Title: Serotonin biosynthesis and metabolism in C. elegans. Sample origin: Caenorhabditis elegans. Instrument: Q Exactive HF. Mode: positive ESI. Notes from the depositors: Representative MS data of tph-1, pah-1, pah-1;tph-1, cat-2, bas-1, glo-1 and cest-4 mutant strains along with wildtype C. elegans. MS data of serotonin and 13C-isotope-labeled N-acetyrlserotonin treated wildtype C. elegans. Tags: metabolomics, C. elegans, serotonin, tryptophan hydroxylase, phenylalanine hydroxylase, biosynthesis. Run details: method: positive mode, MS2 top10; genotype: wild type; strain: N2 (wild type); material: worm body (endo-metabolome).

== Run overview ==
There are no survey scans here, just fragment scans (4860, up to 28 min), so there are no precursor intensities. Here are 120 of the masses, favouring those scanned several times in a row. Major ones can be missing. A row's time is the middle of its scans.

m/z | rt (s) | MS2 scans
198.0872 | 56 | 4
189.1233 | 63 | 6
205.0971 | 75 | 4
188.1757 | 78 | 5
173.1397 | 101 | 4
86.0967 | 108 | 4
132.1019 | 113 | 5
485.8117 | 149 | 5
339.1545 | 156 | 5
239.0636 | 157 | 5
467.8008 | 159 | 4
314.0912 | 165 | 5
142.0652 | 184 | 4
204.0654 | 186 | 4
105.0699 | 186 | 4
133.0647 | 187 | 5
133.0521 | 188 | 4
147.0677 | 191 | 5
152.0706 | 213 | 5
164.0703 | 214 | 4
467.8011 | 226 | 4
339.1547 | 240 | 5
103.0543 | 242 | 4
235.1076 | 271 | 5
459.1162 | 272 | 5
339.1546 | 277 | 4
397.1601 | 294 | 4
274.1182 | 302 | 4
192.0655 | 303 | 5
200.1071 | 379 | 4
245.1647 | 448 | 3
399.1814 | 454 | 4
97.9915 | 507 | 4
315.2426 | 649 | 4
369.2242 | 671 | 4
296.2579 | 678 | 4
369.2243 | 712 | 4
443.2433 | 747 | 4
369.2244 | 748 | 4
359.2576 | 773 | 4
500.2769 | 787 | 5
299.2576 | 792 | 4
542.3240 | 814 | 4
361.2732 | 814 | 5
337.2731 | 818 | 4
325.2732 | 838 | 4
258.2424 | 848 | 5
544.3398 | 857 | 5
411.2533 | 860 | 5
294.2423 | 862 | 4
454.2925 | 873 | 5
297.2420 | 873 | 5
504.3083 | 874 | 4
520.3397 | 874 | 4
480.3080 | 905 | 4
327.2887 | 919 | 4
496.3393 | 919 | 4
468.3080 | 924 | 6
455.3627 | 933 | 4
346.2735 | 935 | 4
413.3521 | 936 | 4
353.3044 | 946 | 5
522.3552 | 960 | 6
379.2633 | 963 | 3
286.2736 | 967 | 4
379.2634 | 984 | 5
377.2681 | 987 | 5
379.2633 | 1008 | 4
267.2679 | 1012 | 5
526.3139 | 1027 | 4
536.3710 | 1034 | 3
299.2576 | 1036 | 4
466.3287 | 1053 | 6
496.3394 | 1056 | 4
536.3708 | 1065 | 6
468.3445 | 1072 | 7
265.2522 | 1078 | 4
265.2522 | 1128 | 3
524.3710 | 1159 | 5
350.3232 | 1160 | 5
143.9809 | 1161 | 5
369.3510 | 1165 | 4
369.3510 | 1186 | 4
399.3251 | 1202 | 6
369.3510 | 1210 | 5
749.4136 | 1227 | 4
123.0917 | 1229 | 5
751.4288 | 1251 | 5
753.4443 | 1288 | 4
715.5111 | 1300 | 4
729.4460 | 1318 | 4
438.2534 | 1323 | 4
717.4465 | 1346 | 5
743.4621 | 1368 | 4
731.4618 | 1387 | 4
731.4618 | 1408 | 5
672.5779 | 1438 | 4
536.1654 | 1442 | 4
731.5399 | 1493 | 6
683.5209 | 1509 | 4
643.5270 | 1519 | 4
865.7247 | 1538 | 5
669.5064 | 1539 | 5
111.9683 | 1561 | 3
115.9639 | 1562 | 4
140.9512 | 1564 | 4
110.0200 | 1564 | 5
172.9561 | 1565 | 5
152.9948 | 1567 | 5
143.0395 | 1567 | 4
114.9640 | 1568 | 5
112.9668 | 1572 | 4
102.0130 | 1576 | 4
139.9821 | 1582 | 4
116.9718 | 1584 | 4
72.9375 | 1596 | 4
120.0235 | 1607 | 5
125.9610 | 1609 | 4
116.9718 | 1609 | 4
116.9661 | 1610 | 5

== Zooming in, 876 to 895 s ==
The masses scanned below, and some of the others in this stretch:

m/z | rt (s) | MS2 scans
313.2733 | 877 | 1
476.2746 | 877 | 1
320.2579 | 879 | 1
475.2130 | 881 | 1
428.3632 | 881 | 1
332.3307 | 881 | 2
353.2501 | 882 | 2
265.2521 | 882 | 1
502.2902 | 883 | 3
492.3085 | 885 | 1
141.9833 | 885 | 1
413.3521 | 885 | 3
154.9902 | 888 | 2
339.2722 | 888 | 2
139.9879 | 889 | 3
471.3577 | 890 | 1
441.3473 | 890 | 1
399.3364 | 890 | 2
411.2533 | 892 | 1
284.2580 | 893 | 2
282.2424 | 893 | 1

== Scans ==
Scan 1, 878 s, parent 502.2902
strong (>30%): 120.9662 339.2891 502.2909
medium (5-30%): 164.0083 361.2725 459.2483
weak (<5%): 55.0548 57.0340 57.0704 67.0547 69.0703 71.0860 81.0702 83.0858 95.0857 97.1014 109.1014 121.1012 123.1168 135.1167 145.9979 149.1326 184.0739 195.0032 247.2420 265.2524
Ion C23H46NNaO7P+, likely [M+Na]+ of C23H46NO7P; structure open. Confidence 1.00. Likely class: Glycerophospholipids.
Annotated peaks:
m/z 502.2909 C23H46NNaO7P+ precursor
m/z 459.2483 C21H41NaO7P+
m/z 361.2725 C21H38NaO3+
m/z 339.2891 C21H39O3+
m/z 195.0032 C3H9NaO6P+
m/z 164.0083 C2H8NNaO4P+
m/z 145.9979 C2H6NNaO3P+
m/z 97.1014 C7H13+
m/z 95.0857 C7H11+
m/z 83.0858 C6H11+
m/z 81.0702 C6H9+
m/z 69.0703 C5H9+

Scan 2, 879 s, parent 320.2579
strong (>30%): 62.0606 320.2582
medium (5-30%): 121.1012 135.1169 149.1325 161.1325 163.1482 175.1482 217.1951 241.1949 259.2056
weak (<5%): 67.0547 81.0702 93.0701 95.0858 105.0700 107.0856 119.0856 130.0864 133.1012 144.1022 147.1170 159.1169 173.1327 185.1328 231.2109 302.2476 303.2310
Fragments are those of a N-acylethanolamine. Mass fits NAE 18:4, C20H33NO2, as [M+H]+. The chain is known only by its carbons and double bonds.
Annotated peaks:
m/z 320.2582 C20H34NO2+ precursor
m/z 259.2056 C18H27O+
m/z 241.1949 C18H25+
m/z 217.1951 C16H25+
m/z 175.1482 C13H19+
m/z 163.1482 C12H19+
m/z 161.1325 C12H17+
m/z 149.1325 C11H17+
m/z 147.1170 C11H15+
m/z 144.1022 C7H14NO2+
m/z 135.1169 C10H15+
m/z 133.1012 C10H13+
m/z 121.1012 C9H13+
m/z 119.0856 C9H11+
m/z 107.0856 C8H11+
m/z 105.0700 C8H9+
m/z 95.0858 C7H11+
m/z 93.0701 C7H9+
m/z 81.0702 C6H9+
m/z 67.0547 C5H7+
m/z 62.0606 C2H8NO+

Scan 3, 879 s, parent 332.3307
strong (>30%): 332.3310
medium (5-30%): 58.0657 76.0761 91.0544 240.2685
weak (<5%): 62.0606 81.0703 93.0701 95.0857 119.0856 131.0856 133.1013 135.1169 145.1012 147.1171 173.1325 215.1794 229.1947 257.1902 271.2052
[M]+ of C23H42N: Benzyl-dimethyl-tetradecylammonium, CCCCCCCCCCCCCC[N+](C)(C)Cc1ccccc1, or an isomer much like it. Confidence 0.92. Likely class: Benzene and substituted derivatives.
Annotated peaks:
m/z 332.3310 C23H42N+ precursor
m/z 240.2685 C16H34N+
m/z 91.0544 C7H7+
m/z 58.0657 C3H8N+

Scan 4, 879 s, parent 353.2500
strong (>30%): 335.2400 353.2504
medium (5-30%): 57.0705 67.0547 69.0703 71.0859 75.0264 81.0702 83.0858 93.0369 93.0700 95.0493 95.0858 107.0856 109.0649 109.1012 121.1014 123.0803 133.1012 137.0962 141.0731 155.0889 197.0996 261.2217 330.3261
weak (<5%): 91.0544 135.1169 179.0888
Candidate ion formulas, none certain: C21H37O2S+, score 0.89. If C21H37O2S+: fragments: 335.2400 C21H35OS+, 261.2217 C18H29O+, 197.0996 C11H17OS+, 179.0888 C11H15S+, 155.0889 C9H15S+, 141.0731 C8H13S+, 137.0962 C9H13O+, 135.1169 C10H15+, 133.1012 C10H13+, 123.0803 C8H11O+, 121.1014 C9H13+, 109.1012 C8H13+, 109.0649 C7H9O+, 107.0856 C8H11+, 95.0858 C7H11+, 95.0493 C6H7O+, 93.0700 C7H9+, 93.0369 C3H9OS+, 91.0544 C7H7+, 83.0858 C6H11+, 81.0702 C6H9+, 75.0264 C3H7S+, 71.0859 C5H11+, 69.0703 C5H9+, 67.0547 C5H7+, 57.0705 C4H9+. Neutral losses: H2O to 335.2400.

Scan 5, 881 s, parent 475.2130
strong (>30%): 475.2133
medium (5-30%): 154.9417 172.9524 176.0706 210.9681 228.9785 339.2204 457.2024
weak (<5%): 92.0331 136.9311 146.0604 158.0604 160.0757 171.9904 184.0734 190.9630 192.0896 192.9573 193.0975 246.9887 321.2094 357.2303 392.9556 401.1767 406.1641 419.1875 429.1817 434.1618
Neutral losses: H2O to 457.2024.

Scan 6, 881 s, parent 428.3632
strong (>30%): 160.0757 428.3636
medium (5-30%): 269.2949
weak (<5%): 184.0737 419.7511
Best ion formula, uncertain: C27H46N3O+. Confidence 0.63.
Annotated peaks:
m/z 428.3636 C27H46N3O+ precursor
m/z 269.2949 C17H37N2+
m/z 160.0757 C10H10NO+

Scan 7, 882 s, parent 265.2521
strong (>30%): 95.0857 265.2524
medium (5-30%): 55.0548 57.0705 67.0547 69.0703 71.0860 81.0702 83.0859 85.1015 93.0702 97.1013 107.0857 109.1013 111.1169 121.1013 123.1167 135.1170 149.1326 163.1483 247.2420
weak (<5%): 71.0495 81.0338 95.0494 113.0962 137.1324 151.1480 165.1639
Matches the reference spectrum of FA 18:1: C18H34O2, ion [M+H-H2O]+. Compound class: fatty acid.
Annotated peaks:
m/z 265.2524 C18H33O+ precursor
m/z 247.2420 C18H31+
m/z 165.1639 C12H21+
m/z 163.1483 C12H19+
m/z 151.1480 C11H19+
m/z 149.1326 C11H17+
m/z 137.1324 C10H17+
m/z 135.1170 C10H15+
m/z 123.1167 C9H15+
m/z 121.1013 C9H13+
m/z 111.1169 C8H15+
m/z 109.1013 C8H13+
m/z 107.0857 C8H11+
m/z 97.1013 C7H13+
m/z 95.0857 C7H11+
m/z 93.0702 C7H9+
m/z 85.1015 C6H13+
m/z 83.0859 C6H11+
m/z 81.0702 C6H9+
m/z 71.0860 C5H11+
m/z 71.0495 C4H7O+
m/z 69.0703 C5H9+
m/z 67.0547 C5H7+
m/z 57.0705 C4H9+
m/z 55.0548 C4H7+

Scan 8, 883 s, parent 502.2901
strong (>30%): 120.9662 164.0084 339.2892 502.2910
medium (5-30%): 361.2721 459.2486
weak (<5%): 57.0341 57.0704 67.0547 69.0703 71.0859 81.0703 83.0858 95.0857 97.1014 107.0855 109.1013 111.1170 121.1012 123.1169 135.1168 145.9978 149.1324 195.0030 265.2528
Ion C23H46NNaO7P+, likely [M+Na]+ of C23H46NO7P; structure open. Confidence 1.00. Likely class: Glycerophospholipids.
Annotated peaks:
m/z 502.2910 C23H46NNaO7P+ precursor
m/z 459.2486 C21H41NaO7P+
m/z 361.2721 C21H38NaO3+
m/z 339.2892 C21H39O3+
m/z 195.0030 C3H9NaO6P+
m/z 164.0084 C2H8NNaO4P+
m/z 145.9978 C2H6NNaO3P+
m/z 135.1168 C10H15+
m/z 121.1012 C9H13+
m/z 109.1013 C8H13+
m/z 97.1014 C7H13+
m/z 95.0857 C7H11+
m/z 83.0858 C6H11+
m/z 81.0703 C6H9+
m/z 69.0703 C5H9+

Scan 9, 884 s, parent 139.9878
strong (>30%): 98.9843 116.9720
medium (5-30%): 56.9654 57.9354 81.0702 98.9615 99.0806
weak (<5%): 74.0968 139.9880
Reads as inorganic or metal-containing ion. Confidence 0.80.

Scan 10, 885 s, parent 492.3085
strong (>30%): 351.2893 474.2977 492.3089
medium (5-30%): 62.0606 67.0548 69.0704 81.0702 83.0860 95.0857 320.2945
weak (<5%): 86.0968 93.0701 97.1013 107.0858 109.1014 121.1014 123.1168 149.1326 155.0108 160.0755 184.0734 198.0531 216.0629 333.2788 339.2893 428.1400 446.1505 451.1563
Composition C24H47NO7P+; not identified further. Confidence 1.00. Likely class: Glycerophospholipids.
Annotated peaks:
m/z 492.3089 C24H47NO7P+ precursor
m/z 474.2977 C24H45NO6P+
m/z 351.2893 C22H39O3+
m/z 320.2945 C21H38NO+
m/z 184.0734 C5H15NO4P+
m/z 121.1014 C9H13+
m/z 109.1014 C8H13+
m/z 107.0858 C8H11+
m/z 95.0857 C7H11+
m/z 83.0860 C6H11+
m/z 81.0702 C6H9+
m/z 69.0704 C5H9+
m/z 67.0548 C5H7+
m/z 62.0606 C2H8NO+

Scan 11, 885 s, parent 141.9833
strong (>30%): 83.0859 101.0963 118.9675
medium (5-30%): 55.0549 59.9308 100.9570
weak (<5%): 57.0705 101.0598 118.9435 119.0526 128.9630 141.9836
Reads as inorganic or metal-containing ion. Confidence 0.80.

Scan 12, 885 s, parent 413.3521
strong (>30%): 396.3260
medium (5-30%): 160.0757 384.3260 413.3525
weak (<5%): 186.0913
Composition C27H45N2O+; not identified further. Confidence 0.96.
Annotated peaks:
m/z 413.3525 C27H45N2O+ precursor
m/z 396.3260 C27H42NO+
m/z 384.3260 C26H42NO+
m/z 160.0757 C10H10NO+

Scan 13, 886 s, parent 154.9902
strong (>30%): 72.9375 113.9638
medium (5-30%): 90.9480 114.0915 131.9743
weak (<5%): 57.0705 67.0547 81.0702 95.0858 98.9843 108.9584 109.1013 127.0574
Reads as inorganic or metal-containing ion. Confidence 0.80.

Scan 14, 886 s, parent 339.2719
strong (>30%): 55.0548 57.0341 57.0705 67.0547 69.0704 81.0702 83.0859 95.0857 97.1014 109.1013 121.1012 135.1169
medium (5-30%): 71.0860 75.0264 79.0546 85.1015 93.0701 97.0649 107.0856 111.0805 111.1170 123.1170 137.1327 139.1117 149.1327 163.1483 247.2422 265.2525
Candidate ion formulas, none certain: C21H39OS+, score 0.77. If C21H39OS+: fragments: 265.2525 C18H33O+, 247.2422 C18H31+, 163.1483 C12H19+, 149.1327 C11H17+, 139.1117 C9H15O+, 137.1327 C10H17+, 135.1169 C10H15+, 123.1170 C9H15+, 121.1012 C9H13+, 111.1170 C8H15+, 111.0805 C7H11O+, 109.1013 C8H13+, 107.0856 C8H11+, 97.1014 C7H13+, 97.0649 C6H9O+, 95.0857 C7H11+, 93.0701 C7H9+, 85.1015 C6H13+, 83.0859 C6H11+, 81.0702 C6H9+, 79.0546 C6H7+, 75.0264 C3H7S+, 71.0860 C5H11+, 69.0704 C5H9+, 67.0547 C5H7+, 57.0705 C4H9+, 57.0341 C3H5O+, 55.0548 C4H7+.

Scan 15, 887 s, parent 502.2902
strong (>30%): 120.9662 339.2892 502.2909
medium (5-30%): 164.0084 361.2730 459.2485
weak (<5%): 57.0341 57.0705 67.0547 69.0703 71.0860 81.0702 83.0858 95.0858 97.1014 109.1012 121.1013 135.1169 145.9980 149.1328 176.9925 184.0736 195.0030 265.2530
Ion C23H46NNaO7P+, likely [M+Na]+ of C23H46NO7P; structure open. Confidence 1.00. Likely class: Glycerophospholipids.
Annotated peaks:
m/z 502.2909 C23H46NNaO7P+ precursor
m/z 459.2485 C21H41NaO7P+
m/z 361.2730 C21H38NaO3+
m/z 339.2892 C21H39O3+
m/z 195.0030 C3H9NaO6P+
m/z 164.0084 C2H8NNaO4P+
m/z 145.9980 C2H6NNaO3P+
m/z 135.1169 C10H15+
m/z 121.1013 C9H13+
m/z 109.1012 C8H13+
m/z 97.1014 C7H13+
m/z 95.0858 C7H11+
m/z 83.0858 C6H11+
m/z 81.0702 C6H9+
m/z 69.0703 C5H9+

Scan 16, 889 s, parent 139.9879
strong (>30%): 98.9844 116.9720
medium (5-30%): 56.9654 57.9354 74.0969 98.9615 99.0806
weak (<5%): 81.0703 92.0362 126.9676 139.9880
Reads as inorganic or metal-containing ion. Confidence 0.80.

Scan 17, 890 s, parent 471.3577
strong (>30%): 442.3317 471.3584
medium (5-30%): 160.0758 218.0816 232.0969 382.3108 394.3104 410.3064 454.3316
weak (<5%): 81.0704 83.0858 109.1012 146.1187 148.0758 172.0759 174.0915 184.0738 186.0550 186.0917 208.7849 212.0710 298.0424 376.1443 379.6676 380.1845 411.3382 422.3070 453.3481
Composition C29H47N2O3+; not identified further. Confidence 0.98.
Annotated peaks:
m/z 471.3584 C29H47N2O3+ precursor
m/z 454.3316 C29H44NO3+
m/z 442.3317 C28H44NO3+
m/z 410.3064 C27H40NO2+
m/z 394.3104 C27H40NO+
m/z 382.3108 C26H40NO+
m/z 232.0969 C13H14NO3+
m/z 218.0816 C12H12NO3+
m/z 186.0917 C12H12NO+
m/z 186.0550 C11H8NO2+
m/z 174.0915 C11H12NO+
m/z 172.0759 C11H10NO+
m/z 160.0758 C10H10NO+
m/z 83.0858 C6H11+

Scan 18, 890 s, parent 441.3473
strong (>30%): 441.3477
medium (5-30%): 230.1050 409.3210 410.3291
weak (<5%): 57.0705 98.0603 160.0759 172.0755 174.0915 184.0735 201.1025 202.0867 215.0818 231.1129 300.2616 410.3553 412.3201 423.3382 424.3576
Best ion formula, uncertain: C28H45N2O2+. Confidence 0.83.
Annotated peaks:
m/z 441.3477 C28H45N2O2+ precursor
m/z 412.3201 C27H42NO2+
m/z 410.3291 C27H42N2O+•
m/z 409.3210 C27H41N2O+
m/z 231.1129 C13H15N2O2+
m/z 230.1050 C13H14N2O2+•
m/z 215.0818 C12H11N2O2+
m/z 174.0915 C11H12NO+
m/z 160.0759 C10H10NO+

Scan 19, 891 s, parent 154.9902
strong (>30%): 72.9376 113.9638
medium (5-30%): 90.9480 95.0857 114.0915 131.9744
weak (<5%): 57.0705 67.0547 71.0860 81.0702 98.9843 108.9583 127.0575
Reads as inorganic or metal-containing ion. Confidence 0.80.

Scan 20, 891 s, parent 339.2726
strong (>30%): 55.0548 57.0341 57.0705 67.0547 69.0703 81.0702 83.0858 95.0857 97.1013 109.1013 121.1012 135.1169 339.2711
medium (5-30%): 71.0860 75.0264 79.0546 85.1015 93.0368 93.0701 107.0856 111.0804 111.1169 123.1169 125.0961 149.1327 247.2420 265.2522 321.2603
Candidate ion formulas, none certain: C21H39OS+, score 0.65. If C21H39OS+: assigned product ions: 321.2603 C21H37S+, 265.2522 C18H33O+, 247.2420 C18H31+, 149.1327 C11H17+, 135.1169 C10H15+, 125.0961 C8H13O+, 123.1169 C9H15+, 121.1012 C9H13+, 111.1169 C8H15+, 111.0804 C7H11O+, 109.1013 C8H13+, 107.0856 C8H11+, 97.1013 C7H13+, 95.0857 C7H11+, 93.0701 C7H9+, 93.0368 C3H9OS+, 85.1015 C6H13+, 83.0858 C6H11+, 81.0702 C6H9+, 79.0546 C6H7+, 75.0264 C3H7S+, 71.0860 C5H11+, 69.0703 C5H9+, 67.0547 C5H7+, 57.0705 C4H9+, 57.0341 C3H5O+, 55.0548 C4H7+.

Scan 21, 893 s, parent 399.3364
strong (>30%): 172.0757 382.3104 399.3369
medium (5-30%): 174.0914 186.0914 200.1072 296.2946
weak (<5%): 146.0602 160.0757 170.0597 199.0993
Ion C26H43N2O+, likely [M+H]+ of C26H42N2O; structure open. Confidence 0.79.
Annotated peaks:
m/z 399.3369 C26H43N2O+ precursor
m/z 382.3104 C26H40NO+
m/z 296.2946 C19H38NO+
m/z 200.1072 C13H14NO+
m/z 186.0914 C12H12NO+
m/z 174.0914 C11H12NO+
m/z 172.0757 C11H10NO+
m/z 160.0757 C10H10NO+
m/z 146.0602 C9H8NO+

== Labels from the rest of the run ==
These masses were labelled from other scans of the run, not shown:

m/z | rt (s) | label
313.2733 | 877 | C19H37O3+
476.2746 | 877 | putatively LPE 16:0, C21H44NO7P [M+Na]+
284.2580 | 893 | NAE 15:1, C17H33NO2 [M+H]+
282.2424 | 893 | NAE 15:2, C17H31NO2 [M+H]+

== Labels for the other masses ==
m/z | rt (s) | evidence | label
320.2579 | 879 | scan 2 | NAE 18:4, C20H33NO2 [M+H]+
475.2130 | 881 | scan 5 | unassigned
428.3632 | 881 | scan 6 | tentatively C27H46N3O+
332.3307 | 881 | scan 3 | Benzyl-dimethyl-tetradecylammonium or an isomer, C23H42N [M]+, usually a lab contaminant
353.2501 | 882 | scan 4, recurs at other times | unassigned (perhaps background, or a peak's tail)
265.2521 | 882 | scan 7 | putatively FA 18:1, C18H34O2 [M+H-H2O]+
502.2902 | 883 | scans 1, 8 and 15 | probably C23H46NO7P [M+Na]+
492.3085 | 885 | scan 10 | C24H47NO7P+
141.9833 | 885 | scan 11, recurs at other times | probably an inorganic or metal-containing ion (perhaps background, or a peak's tail)
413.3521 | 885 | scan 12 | C27H45N2O+
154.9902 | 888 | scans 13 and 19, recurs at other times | probably an inorganic or metal-containing ion (perhaps background, or a peak's tail)
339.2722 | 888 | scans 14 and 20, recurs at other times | unassigned (perhaps background, or a peak's tail)
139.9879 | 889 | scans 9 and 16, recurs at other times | probably an inorganic or metal-containing ion (perhaps background, or a peak's tail)
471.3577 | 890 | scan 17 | C29H47N2O3+
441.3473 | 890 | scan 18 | tentatively C28H45N2O2+
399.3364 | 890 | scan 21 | probably C26H42N2O [M+H]+
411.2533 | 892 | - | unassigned